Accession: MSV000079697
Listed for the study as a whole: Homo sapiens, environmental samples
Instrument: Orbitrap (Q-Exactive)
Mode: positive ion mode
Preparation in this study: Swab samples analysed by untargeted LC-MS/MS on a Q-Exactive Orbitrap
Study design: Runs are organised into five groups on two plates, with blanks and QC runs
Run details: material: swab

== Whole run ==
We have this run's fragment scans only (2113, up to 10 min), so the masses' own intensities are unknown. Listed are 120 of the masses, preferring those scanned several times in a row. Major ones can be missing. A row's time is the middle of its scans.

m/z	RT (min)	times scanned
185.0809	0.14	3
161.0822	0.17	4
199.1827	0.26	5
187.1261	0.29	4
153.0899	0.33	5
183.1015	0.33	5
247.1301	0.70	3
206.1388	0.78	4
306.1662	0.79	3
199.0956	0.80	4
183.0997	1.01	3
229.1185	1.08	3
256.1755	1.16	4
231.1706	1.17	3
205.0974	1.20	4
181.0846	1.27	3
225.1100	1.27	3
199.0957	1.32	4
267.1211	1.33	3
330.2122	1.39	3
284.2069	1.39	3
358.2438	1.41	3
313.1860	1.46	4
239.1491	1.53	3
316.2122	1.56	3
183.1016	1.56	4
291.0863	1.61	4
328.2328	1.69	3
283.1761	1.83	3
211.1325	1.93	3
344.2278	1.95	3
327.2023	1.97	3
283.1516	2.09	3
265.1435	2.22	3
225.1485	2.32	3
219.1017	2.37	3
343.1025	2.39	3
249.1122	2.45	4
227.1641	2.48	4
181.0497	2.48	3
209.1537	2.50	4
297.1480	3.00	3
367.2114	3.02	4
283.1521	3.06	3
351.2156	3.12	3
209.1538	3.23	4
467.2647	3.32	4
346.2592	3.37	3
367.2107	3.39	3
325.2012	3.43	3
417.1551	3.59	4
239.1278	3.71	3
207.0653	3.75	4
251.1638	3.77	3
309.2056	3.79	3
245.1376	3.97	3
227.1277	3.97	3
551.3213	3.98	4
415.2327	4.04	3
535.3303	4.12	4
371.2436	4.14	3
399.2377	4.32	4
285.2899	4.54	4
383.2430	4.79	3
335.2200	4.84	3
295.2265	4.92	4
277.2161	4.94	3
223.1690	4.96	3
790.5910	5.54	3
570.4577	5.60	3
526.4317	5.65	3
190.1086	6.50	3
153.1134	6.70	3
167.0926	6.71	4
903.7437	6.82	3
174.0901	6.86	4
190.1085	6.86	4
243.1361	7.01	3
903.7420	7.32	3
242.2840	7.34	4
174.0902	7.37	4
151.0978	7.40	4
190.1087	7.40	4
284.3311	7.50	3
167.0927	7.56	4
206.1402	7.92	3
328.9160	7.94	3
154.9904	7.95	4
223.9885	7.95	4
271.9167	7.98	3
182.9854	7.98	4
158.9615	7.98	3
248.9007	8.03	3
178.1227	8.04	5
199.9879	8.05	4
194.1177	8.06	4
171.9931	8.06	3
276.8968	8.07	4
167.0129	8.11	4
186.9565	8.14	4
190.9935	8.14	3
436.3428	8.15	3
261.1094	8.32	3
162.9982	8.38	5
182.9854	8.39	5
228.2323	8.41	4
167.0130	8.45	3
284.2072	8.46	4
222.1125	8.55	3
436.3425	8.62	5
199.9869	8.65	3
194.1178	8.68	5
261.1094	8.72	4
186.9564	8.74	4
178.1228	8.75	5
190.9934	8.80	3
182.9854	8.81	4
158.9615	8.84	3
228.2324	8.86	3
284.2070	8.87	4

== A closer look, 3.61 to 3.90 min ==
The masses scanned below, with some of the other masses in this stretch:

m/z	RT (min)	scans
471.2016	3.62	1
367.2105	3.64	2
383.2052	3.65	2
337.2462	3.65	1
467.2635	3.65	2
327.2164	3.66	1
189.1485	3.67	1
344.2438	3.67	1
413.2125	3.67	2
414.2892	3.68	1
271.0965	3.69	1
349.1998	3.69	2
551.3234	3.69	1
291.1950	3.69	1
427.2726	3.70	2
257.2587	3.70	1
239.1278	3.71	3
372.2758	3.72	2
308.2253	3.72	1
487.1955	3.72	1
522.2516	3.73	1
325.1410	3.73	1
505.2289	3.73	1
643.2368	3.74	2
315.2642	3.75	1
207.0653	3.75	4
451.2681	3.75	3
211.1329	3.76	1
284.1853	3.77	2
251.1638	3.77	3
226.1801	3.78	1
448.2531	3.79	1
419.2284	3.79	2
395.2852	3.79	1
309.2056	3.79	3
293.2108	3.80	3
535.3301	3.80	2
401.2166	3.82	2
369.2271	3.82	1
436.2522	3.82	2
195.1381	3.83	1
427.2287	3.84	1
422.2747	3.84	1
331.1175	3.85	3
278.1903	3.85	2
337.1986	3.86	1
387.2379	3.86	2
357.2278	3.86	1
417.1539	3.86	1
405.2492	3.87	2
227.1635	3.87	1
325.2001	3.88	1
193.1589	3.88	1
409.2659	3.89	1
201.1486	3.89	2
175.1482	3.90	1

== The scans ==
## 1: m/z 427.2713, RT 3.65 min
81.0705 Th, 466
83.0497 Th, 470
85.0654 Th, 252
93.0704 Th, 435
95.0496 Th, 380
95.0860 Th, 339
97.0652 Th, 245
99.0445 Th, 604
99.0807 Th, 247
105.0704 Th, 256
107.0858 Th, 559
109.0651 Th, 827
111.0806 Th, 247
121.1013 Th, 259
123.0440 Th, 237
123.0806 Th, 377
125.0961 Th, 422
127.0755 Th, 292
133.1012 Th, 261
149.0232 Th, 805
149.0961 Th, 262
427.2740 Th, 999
By mass alone: 149.0961 C10H13O+, 133.1012 C10H13+, 127.0755 C7H11O2+, 125.0961 C8H13O+, 123.0806 C8H11O+, 121.1013 C9H13+, 111.0806 C7H11O+, 109.0651 C7H9O+, 107.0858 C8H11+, 105.0704 C8H9+, 99.0807 C6H11O+, 99.0445 C5H7O2+, 97.0652 C6H9O+, 95.0860 C7H11+, 95.0496 C6H7O+, 93.0704 C7H9+, 85.0654 C5H9O+, 83.0497 C5H7O+, 81.0705 C6H9+. Formula: undetermined. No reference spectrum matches. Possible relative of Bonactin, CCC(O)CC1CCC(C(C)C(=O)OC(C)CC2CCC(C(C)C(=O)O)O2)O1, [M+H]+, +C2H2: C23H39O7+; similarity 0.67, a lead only.

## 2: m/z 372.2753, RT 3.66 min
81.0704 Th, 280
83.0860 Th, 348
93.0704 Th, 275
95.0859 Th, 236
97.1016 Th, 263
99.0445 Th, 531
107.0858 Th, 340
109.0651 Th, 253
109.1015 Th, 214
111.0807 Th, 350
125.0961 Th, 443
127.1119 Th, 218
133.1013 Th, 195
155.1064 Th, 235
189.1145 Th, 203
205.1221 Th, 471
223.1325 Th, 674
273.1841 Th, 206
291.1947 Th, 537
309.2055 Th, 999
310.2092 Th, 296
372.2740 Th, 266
Ion formula probably C20H38NO5+. This scan alone may not settle the call.
Fragment ions:
  81.0704: C6H9+
  83.0860: C6H11+
  93.0704: C7H9+
  95.0859: C7H11+
  97.1016: C7H13+
  99.0445: C5H7O2+
  107.0858: C8H11+
  109.0651: C7H9O+
  109.1015: C8H13+
  111.0807: C7H11O+
  125.0961: C8H13O+
  127.1119: C8H15O+
  133.1013: C10H13+
  155.1064: C9H15O2+
  189.1145: C12H15NO+•
  273.1841: C18H25O2+
  291.1947: C18H27O3+
  309.2055: C18H29O4+
  372.2740: C20H38NO5+ precursor

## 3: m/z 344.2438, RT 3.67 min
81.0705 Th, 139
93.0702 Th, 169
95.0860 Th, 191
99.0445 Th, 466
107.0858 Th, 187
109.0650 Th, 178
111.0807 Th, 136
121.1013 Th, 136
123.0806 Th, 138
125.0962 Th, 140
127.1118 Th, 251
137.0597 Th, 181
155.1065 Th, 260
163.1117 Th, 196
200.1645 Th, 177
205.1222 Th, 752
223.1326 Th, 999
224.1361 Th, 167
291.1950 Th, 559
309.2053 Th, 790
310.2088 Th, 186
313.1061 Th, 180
Likely formula C18H30O5 ([M+NH4]+, ion C18H34NO5+).
Fragment ions:
  81.0705: C6H9+
  93.0702: C7H9+
  95.0860: C7H11+
  99.0445: C5H7O2+
  107.0858: C8H11+
  109.0650: C7H9O+
  111.0807: C7H11O+
  121.1013: C9H13+
  123.0806: C8H11O+
  125.0962: C8H13O+
  127.1118: C8H15O+
  137.0597: C8H9O2+
  155.1065: C9H15O2+
  163.1117: C11H15O+
  200.1645: C11H22NO2+
  291.1950: C18H27O3+ (loss of 2 H2O + NH3)
  309.2053: C18H29O4+ (loss of H2O + NH3)

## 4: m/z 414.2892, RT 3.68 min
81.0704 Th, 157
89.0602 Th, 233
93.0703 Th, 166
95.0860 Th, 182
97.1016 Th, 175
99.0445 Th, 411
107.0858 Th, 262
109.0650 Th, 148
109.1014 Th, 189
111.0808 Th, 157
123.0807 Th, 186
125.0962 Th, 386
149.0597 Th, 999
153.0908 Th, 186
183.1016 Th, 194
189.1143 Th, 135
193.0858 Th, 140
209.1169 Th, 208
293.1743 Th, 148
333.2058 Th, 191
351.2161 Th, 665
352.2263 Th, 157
By mass alone: 125.0962 C8H13O+, 123.0807 C8H11O+, 111.0808 C7H11O+, 109.1014 C8H13+, 109.0650 C7H9O+, 107.0858 C8H11+, 99.0445 C5H7O2+, 97.1016 C7H13+, 95.0860 C7H11+, 93.0703 C7H9+, 89.0602 C4H9O2+, 81.0704 C6H9+. Often a marker: 89.0602 (polyethylene glycol unit); isomers are possible. Formula: undetermined. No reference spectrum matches.

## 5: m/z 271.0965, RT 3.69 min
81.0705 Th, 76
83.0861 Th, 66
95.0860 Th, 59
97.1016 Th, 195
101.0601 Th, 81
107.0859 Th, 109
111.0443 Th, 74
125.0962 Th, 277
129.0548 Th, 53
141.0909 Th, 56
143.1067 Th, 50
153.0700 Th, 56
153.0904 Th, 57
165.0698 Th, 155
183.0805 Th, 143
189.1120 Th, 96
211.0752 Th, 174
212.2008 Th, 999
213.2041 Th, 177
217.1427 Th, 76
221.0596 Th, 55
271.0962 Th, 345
Ion formula C16H15O4+; adduct and structure open.

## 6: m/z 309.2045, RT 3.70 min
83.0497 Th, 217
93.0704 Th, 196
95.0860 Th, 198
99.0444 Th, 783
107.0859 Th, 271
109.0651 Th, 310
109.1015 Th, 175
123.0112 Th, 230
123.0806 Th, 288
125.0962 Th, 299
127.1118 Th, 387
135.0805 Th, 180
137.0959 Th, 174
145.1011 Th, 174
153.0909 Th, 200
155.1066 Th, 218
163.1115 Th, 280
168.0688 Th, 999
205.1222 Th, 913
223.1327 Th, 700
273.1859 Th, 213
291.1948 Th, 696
Ion formula C18H29O4+; adduct and structure open.
Fragment ions:
  83.0497: C5H7O+
  93.0704: C7H9+
  95.0860: C7H11+
  99.0444: C5H7O2+
  107.0859: C8H11+
  109.0651: C7H9O+
  109.1015: C8H13+
  123.0806: C8H11O+
  125.0962: C8H13O+
  127.1118: C8H15O+
  135.0805: C9H11O+
  137.0959: C9H13O+
  145.1011: C11H13+
  153.0909: C9H13O2+
  155.1066: C9H15O2+
  163.1115: C11H15O+
  205.1222: C13H17O2+
  223.1327: C13H19O3+ (loss of C5H10O)
  273.1859: C18H25O2+ (loss of 2 H2O)
  291.1948: C18H27O3+ (loss of H2O)

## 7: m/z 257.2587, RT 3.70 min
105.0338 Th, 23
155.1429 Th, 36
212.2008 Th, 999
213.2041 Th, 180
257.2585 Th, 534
[M+H]+ of C15H32N2O, probably N-[3-(dimethylamino)propyl]decanamide, CCCCCCCCCC(=O)NCCCN(C)C.
Structure candidates for C15H32N2O [M+H]+, most likely first:
  N-[3-(dimethylamino)propyl]decanamide, CCCCCCCCCC(=O)NCCCN(C)C 0.79
  something else 0.21
Fragment ions:
  212.2008: C13H26NO+ (loss of C2H7N)
  257.2585: C15H33N2O+ precursor

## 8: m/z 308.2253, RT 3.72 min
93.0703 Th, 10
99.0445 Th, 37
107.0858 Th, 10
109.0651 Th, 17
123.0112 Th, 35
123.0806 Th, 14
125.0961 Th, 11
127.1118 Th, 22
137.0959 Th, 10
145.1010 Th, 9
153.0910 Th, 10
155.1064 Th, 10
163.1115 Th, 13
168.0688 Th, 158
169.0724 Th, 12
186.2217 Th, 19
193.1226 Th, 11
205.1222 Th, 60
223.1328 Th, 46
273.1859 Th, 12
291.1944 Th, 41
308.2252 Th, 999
By mass alone: 107.0858 C8H11+, 99.0445 C5H7O2+, 93.0703 C7H9+. Formula: undetermined. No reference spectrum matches.

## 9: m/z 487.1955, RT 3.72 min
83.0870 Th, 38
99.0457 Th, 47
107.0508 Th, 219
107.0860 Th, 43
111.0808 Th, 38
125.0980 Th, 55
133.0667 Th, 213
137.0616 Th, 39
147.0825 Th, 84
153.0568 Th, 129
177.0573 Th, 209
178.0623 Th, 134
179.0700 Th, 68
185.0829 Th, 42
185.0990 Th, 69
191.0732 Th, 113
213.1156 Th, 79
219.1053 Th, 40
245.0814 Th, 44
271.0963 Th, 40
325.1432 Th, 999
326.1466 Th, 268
Ion formula probably C26H31O9+. This scan alone may not settle the call. Much of the strong signal is not assigned to this ion.

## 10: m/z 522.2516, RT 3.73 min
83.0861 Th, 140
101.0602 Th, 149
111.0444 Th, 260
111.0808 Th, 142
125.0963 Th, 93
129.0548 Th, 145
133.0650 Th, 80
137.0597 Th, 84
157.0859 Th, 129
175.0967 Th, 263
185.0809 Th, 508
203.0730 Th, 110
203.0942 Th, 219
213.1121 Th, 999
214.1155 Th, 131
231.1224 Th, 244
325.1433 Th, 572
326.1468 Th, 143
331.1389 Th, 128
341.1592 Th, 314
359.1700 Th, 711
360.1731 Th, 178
Ion formula probably C23H40NO12+. This scan alone may not settle the call.
Fragment ions:
  83.0861: C6H11+
  101.0602: C5H9O2+
  111.0444: C6H7O2+
  111.0808: C7H11O+
  125.0963: C8H13O+
  129.0548: C6H9O3+
  133.0650: C9H9O+
  137.0597: C8H9O2+
  157.0859: C8H13O3+
  175.0967: C8H15O4+
  185.0809: C9H13O4+
  203.0730: C15H9N+•
  203.0942: C12H13NO2+•
  213.1121: C11H17O4+
  231.1224: C11H19O5+
  331.1389: C15H23O8+
  341.1592: C17H25O7+
  359.1700: C17H27O8+

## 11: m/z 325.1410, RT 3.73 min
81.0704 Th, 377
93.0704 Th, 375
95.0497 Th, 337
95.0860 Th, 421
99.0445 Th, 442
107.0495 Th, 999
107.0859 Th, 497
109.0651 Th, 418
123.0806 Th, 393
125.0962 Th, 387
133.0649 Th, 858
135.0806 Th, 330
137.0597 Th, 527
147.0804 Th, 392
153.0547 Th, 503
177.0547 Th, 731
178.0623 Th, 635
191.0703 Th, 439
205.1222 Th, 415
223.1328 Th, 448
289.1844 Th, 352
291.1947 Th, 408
By mass alone: 153.0547 C8H9O3+, 135.0806 C9H11O+, 125.0962 C8H13O+, 123.0806 C8H11O+, 109.0651 C7H9O+, 107.0859 C8H11+, 107.0495 C7H7O+, 99.0445 C5H7O2+, 95.0860 C7H11+, 95.0497 C6H7O+, 93.0704 C7H9+, 81.0704 C6H9+. Candidate ion formulas, none certain: C13H26O7P+, score 0.34; C18H22NaO4+, score 0.14. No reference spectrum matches. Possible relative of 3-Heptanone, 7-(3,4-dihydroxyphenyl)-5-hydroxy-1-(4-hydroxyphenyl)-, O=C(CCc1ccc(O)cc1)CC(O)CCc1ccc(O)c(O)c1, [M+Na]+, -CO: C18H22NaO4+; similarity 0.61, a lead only.

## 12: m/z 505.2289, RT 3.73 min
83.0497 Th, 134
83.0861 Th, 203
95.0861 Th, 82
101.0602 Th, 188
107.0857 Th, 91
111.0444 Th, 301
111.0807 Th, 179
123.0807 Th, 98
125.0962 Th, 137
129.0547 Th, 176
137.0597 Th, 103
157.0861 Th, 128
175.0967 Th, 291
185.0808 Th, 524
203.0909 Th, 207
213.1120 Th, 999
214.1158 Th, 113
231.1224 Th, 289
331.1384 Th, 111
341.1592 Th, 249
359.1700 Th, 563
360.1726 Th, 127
Ion formula probably C23H37O12+.
Fragment ions:
  83.0497: C5H7O+
  83.0861: C6H11+
  95.0861: C7H11+
  101.0602: C5H9O2+
  107.0857: C8H11+
  111.0444: C6H7O2+
  111.0807: C7H11O+
  123.0807: C8H11O+
  125.0962: C8H13O+
  129.0547: C6H9O3+
  137.0597: C8H9O2+
  157.0861: C8H13O3+
  175.0967: C8H15O4+
  185.0808: C9H13O4+
  203.0909: C9H15O5+
  213.1120: C11H17O4+
  231.1224: C11H19O5+
  331.1384: C15H23O8+
  341.1592: C17H25O7+
  359.1700: C17H27O8+

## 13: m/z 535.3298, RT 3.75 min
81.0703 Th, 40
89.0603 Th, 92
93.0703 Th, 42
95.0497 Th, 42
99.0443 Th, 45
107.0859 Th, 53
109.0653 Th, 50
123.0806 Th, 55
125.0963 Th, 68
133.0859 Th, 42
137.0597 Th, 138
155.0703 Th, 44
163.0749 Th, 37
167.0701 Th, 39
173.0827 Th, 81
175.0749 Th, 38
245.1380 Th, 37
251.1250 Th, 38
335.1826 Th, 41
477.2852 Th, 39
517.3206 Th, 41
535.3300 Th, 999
Ion formula probably C30H47O8+. This scan alone may not settle the call.
Fragment ions:
  81.0703: C6H9+
  93.0703: C7H9+
  95.0497: C6H7O+
  99.0443: C5H7O2+
  107.0859: C8H11+
  109.0653: C7H9O+
  123.0806: C8H11O+
  125.0963: C8H13O+
  137.0597: C8H9O2+
  155.0703: C8H11O3+
  163.0749: C10H11O2+
  167.0701: C9H11O3+
  175.0749: C11H11O2+
  245.1380: C12H21O5+
  477.2852: C27H41O7+ (loss of C3H6O)
  535.3300: C30H47O8+ precursor

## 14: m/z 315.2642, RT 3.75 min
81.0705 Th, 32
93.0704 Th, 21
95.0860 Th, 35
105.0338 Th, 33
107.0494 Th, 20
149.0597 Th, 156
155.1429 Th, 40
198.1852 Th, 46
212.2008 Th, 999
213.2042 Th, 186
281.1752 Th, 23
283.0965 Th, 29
Tentatively 2-[3-(decanoylamino)propyl-dimethylazaniumyl]acetate, CCCCCCCCCC(=O)NCCC[N+](C)(C)CC(=O)[O-] (C17H34N2O3, [M+H]+).
Structure candidates for C17H34N2O3 [M+H]+, most likely first:
  2-[3-(decanoylamino)propyl-dimethylazaniumyl]acetate, CCCCCCCCCC(=O)NCCC[N+](C)(C)CC(=O)[O-] 0.66
  something else 0.34
Fragment ions:
  149.0597: C9H9O2+
  155.1429: C10H19O+
  198.1852: C12H24NO+
  212.2008: C13H26NO+

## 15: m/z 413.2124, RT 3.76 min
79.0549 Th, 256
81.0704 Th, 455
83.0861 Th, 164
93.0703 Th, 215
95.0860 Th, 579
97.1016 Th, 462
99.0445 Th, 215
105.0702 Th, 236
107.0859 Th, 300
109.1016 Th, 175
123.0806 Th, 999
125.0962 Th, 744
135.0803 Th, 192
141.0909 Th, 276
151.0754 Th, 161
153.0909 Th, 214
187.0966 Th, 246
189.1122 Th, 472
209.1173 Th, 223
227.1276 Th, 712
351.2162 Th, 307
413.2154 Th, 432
By mass alone: 125.0962 C8H13O+, 123.0806 C8H11O+, 109.1016 C8H13+, 107.0859 C8H11+, 105.0702 C8H9+, 99.0445 C5H7O2+, 97.1016 C7H13+, 95.0860 C7H11+, 93.0703 C7H9+, 83.0861 C6H11+, 81.0704 C6H9+, 79.0549 C6H7+. Candidate ion formulas, none certain: C16H33N2O10+, score 0.26. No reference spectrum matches.

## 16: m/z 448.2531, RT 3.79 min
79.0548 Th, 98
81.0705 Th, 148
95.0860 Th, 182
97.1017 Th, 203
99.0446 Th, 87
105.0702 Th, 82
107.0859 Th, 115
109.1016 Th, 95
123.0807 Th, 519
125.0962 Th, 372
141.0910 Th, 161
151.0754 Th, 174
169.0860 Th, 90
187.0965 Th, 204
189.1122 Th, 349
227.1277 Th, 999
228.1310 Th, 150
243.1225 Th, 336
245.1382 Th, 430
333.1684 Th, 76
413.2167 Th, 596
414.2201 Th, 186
Ion formula probably C21H38NO9+.
Fragment ions:
  79.0548: C6H7+
  81.0705: C6H9+
  95.0860: C7H11+
  97.1017: C7H13+
  99.0446: C5H7O2+
  105.0702: C8H9+
  107.0859: C8H11+
  109.1016: C8H13+
  123.0807: C8H11O+
  125.0962: C8H13O+
  141.0910: C8H13O2+
  151.0754: C9H11O2+
  169.0860: C9H13O3+
  187.0965: C9H15O4+
  189.1122: C9H17O4+
  227.1277: C12H19O4+
  243.1225: C12H19O5+
  245.1382: C12H21O5+
  333.1684: C19H25O5+
  413.2167: C21H33O8+ (loss of H2O + NH3)

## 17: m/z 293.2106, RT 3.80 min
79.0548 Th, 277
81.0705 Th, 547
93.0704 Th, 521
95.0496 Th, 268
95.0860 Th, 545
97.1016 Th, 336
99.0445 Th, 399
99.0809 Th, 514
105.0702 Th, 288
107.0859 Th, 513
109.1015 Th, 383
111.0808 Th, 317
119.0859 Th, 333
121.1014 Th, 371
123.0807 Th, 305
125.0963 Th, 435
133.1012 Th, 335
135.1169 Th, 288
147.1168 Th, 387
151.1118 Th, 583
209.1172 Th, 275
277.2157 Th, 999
Ion formula C18H29O3+; adduct and structure open.
Fragment ions:
  79.0548: C6H7+
  81.0705: C6H9+
  93.0704: C7H9+
  95.0496: C6H7O+
  95.0860: C7H11+
  97.1016: C7H13+
  99.0445: C5H7O2+
  99.0809: C6H11O+
  105.0702: C8H9+
  107.0859: C8H11+
  109.1015: C8H13+
  111.0808: C7H11O+
  119.0859: C9H11+
  121.1014: C9H13+
  123.0807: C8H11O+
  125.0963: C8H13O+
  133.1012: C10H13+
  135.1169: C10H15+
  147.1168: C11H15+
  151.1118: C10H15O+
  209.1172: C12H17O3+ (loss of C6H12)

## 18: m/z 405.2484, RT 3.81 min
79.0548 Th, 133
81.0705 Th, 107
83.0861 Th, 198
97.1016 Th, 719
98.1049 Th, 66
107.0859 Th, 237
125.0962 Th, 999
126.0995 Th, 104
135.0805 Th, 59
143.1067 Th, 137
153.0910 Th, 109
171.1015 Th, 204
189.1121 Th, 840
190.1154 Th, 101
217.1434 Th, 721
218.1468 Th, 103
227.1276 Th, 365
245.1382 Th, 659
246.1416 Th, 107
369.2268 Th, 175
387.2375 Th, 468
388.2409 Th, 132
Ion formula probably C20H37O8+.
Fragment ions:
  79.0548: C6H7+
  81.0705: C6H9+
  83.0861: C6H11+
  97.1016: C7H13+
  107.0859: C8H11+
  125.0962: C8H13O+
  135.0805: C9H11O+
  143.1067: C8H15O2+
  153.0910: C9H13O2+
  171.1015: C9H15O3+
  189.1121: C9H17O4+
  217.1434: C11H21O4+
  227.1276: C12H19O4+
  245.1382: C12H21O5+
  369.2268: C20H33O6+ (loss of 2 H2O)
  387.2375: C20H35O7+ (loss of H2O)

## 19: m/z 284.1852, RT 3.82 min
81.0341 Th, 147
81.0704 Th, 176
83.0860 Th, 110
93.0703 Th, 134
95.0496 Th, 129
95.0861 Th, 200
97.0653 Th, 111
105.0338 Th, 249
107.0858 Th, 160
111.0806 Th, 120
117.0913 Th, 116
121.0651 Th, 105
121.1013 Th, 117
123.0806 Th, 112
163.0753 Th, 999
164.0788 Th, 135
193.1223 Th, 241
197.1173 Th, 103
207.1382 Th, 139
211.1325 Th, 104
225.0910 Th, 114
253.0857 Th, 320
Ion formula probably C15H26NO4+.
Structure candidates for C15H22O4 [M+NH4]+, most likely first:
  CC1C(=O)OC2C1CCC1(C)OC1CCC1(C)OC21 0.10
  4,8-Dihydroxyeudesm-7(11)-en-12,8-olide, CC1=C2CC3C(C)(O)CCCC3(C)CC2(O)OC1=O 0.07
  something else 0.83
Fragment ions:
  81.0341: C5H5O+
  81.0704: C6H9+
  83.0860: C6H11+
  93.0703: C7H9+
  95.0496: C6H7O+
  95.0861: C7H11+
  97.0653: C6H9O+
  105.0338: C7H5O+
  107.0858: C8H11+
  111.0806: C7H11O+
  117.0913: C6H13O2+
  121.0651: C8H9O+
  121.1013: C9H13+
  123.0806: C8H11O+
  193.1223: C12H17O2+ (loss of C3H9NO2)
  197.1173: C11H17O3+ (loss of C4H9NO)
  207.1382: C13H19O2+ (loss of C2H7NO2)
  211.1325: C12H19O3+ (loss of C3H7NO)

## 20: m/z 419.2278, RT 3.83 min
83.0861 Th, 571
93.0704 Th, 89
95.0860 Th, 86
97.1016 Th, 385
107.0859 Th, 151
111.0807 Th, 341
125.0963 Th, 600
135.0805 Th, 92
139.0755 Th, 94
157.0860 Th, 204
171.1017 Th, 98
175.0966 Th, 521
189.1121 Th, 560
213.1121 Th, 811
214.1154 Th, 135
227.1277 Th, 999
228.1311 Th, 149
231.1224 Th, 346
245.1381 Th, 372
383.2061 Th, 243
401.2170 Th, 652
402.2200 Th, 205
Ion formula probably C20H35O9+.
Fragment ions:
  83.0861: C6H11+
  93.0704: C7H9+
  95.0860: C7H11+
  97.1016: C7H13+
  107.0859: C8H11+
  111.0807: C7H11O+
  125.0963: C8H13O+
  135.0805: C9H11O+
  139.0755: C8H11O2+
  157.0860: C8H13O3+
  171.1017: C9H15O3+
  175.0966: C8H15O4+
  189.1121: C9H17O4+
  213.1121: C11H17O4+
  227.1277: C12H19O4+
  231.1224: C11H19O5+
  245.1381: C12H21O5+
  383.2061: C20H31O7+ (loss of 2 H2O)
  401.2170: C20H33O8+ (loss of H2O)

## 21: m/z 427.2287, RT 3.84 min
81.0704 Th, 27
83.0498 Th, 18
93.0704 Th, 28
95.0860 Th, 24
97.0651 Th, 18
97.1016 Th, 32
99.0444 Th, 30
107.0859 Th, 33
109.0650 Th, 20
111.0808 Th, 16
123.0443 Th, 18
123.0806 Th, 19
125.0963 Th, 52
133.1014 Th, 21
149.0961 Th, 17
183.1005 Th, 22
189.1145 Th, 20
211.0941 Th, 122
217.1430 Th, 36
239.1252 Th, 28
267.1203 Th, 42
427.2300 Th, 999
Ion formula probably C20H36NaO8+.
Fragment ions:
  81.0704: C6H9+
  83.0498: C5H7O+
  93.0704: C7H9+
  95.0860: C7H11+
  97.0651: C6H9O+
  97.1016: C7H13+
  99.0444: C5H7O2+
  107.0859: C8H11+
  109.0650: C7H9O+
  111.0808: C7H11O+
  123.0443: C7H7O2+
  123.0806: C8H11O+
  125.0963: C8H13O+
  133.1014: C10H13+
  149.0961: C10H13O+
  211.0941: C9H16NaO4+
  217.1430: C11H21O4+
  239.1252: C11H20NaO4+
  267.1203: C12H20NaO5+
  427.2300: C20H36NaO8+ precursor

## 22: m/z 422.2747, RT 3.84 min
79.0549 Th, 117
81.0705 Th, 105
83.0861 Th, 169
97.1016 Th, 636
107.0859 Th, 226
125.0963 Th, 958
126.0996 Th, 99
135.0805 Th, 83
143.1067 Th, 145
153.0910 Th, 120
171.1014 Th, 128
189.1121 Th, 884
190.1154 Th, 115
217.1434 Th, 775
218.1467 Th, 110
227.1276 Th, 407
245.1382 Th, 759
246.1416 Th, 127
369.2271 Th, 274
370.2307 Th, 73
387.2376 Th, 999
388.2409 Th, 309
Ion formula probably C20H40NO8+.
Fragment ions:
  79.0549: C6H7+
  81.0705: C6H9+
  83.0861: C6H11+
  97.1016: C7H13+
  107.0859: C8H11+
  125.0963: C8H13O+
  135.0805: C9H11O+
  143.1067: C8H15O2+
  153.0910: C9H13O2+
  171.1014: C9H15O3+
  189.1121: C9H17O4+
  217.1434: C11H21O4+
  227.1276: C12H19O4+
  245.1382: C12H21O5+
  369.2271: C20H33O6+ (loss of 2 H2O + NH3)
  387.2376: C20H35O7+ (loss of H2O + NH3)

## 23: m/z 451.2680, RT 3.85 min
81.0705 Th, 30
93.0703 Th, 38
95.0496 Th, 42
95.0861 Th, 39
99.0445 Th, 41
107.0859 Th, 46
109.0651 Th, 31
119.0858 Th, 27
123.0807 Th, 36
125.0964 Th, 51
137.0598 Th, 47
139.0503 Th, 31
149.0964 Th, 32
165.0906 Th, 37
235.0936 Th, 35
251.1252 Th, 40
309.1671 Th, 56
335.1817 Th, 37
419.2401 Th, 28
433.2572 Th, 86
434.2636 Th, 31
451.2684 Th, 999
Losses from the precursor: H2O to 433.2572. By mass alone: 149.0964 C10H13O+, 139.0503 C6H7N2O2+, 125.0964 C8H13O+, 123.0807 C8H11O+, 119.0858 C9H11+, 109.0651 C7H9O+, 107.0859 C8H11+, 99.0445 C5H7O2+, 95.0861 C7H11+, 95.0496 C6H7O+, 93.0703 C7H9+, 81.0705 C6H9+. Candidate ion formulas, none certain: C23H40NaO7+, score 0.14. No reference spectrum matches.

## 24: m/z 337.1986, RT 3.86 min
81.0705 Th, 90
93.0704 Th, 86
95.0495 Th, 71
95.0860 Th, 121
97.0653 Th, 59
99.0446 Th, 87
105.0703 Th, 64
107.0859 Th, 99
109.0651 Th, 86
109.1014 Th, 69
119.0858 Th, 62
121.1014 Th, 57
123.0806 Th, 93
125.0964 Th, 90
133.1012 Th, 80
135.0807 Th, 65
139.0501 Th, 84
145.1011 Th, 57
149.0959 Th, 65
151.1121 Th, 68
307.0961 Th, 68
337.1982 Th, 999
Ion formula probably C17H30NaO5+. This ion alone may not settle the call.
Fragment ions:
  81.0705: C6H9+
  93.0704: C7H9+
  95.0495: C6H7O+
  95.0860: C7H11+
  97.0653: C6H9O+
  99.0446: C5H7O2+
  105.0703: C8H9+
  107.0859: C8H11+
  109.0651: C7H9O+
  109.1014: C8H13+
  119.0858: C9H11+
  121.1014: C9H13+
  123.0806: C8H11O+
  125.0964: C8H13O+
  133.1012: C10H13+
  135.0807: C9H11O+
  145.1011: C11H13+
  149.0959: C10H13O+
  151.1121: C10H15O+
  337.1982: C17H30NaO5+ precursor

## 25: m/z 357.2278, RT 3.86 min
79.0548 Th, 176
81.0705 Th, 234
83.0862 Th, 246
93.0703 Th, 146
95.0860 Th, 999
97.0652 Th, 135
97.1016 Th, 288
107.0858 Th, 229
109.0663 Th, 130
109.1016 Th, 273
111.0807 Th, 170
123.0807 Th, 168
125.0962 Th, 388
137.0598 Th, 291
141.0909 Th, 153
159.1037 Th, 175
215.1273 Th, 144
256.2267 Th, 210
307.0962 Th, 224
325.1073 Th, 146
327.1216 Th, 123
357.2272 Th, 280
Likely formula C19H32O6 ([M+H]+, ion C19H33O6+).
Fragment ions:
  79.0548: C6H7+
  81.0705: C6H9+
  83.0862: C6H11+
  93.0703: C7H9+
  95.0860: C7H11+
  97.0652: C6H9O+
  97.1016: C7H13+
  107.0858: C8H11+
  109.1016: C8H13+
  111.0807: C7H11O+
  123.0807: C8H11O+
  125.0962: C8H13O+
  137.0598: C8H9O2+
  141.0909: C8H13O2+
  215.1273: C11H19O4+
  357.2272: C19H33O6+ precursor

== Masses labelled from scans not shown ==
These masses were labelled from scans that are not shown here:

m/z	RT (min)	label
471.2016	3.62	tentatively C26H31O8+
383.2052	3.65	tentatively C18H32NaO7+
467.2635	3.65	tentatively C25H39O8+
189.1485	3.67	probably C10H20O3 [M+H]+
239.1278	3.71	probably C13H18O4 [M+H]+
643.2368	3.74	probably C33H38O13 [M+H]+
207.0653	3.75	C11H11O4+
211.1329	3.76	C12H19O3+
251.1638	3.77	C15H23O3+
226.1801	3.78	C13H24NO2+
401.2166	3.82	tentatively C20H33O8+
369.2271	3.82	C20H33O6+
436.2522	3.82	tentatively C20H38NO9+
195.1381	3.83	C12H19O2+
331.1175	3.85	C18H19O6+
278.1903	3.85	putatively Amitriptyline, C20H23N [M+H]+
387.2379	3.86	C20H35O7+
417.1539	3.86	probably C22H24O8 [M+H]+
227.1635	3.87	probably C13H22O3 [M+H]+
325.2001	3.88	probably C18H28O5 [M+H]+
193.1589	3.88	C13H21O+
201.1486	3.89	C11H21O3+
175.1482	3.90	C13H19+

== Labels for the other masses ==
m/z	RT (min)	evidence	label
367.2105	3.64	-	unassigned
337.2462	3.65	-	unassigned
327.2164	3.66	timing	probably [M+H]+ of the molecule that gives 344.2438 (C18H30O5)
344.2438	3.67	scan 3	probably C18H30O5 [M+NH4]+
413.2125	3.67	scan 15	unassigned
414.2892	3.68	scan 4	unassigned
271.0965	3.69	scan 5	probably C16H15O4+
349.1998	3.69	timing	probably [M+Na]+ of the molecule that gives 344.2438 (C18H30O5)
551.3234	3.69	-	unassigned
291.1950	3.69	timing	probably [M+H-2H2O]+ of the molecule that gives 344.2438 (C18H30O5)
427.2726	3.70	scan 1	unassigned
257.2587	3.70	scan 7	likely N-[3-(dimethylamino)propyl]decanamide, C15H32N2O [M+H]+, usually a lab contaminant
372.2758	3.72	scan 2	tentatively C20H38NO5+
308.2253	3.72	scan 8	unassigned
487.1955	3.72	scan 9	tentatively C26H31O9+ (the spectrum may be mixed)
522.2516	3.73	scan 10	tentatively C23H40NO12+
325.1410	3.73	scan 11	unassigned
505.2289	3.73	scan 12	tentatively C23H37O12+
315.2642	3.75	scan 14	tentatively 2-[3-(decanoylamino)propyl-dimethylazaniumyl]acetate, C17H34N2O3 [M+H]+, usually a lab contaminant
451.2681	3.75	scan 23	unassigned
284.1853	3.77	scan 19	tentatively C15H26NO4+
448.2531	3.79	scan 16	tentatively C21H38NO9+
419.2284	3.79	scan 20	tentatively C20H35O9+
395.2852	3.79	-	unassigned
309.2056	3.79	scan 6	C18H29O4+
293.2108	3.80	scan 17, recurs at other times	C18H29O3+ (perhaps background, or a peak's tail)
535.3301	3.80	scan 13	tentatively C30H47O8+
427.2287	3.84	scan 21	tentatively C20H36NaO8+
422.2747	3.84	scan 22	tentatively C20H40NO8+
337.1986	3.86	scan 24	tentatively C17H30NaO5+
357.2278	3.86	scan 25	probably C19H32O6 [M+H]+
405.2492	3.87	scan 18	tentatively C20H37O8+
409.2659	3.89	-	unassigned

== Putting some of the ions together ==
- At 3.67 min, 4 masses probably come from one molecule, C18H30O5: 344.2438 [M+NH4]+, 327.2164 [M+H]+, 349.1998 [M+Na]+ and 291.1950 [M+H-2H2O]+.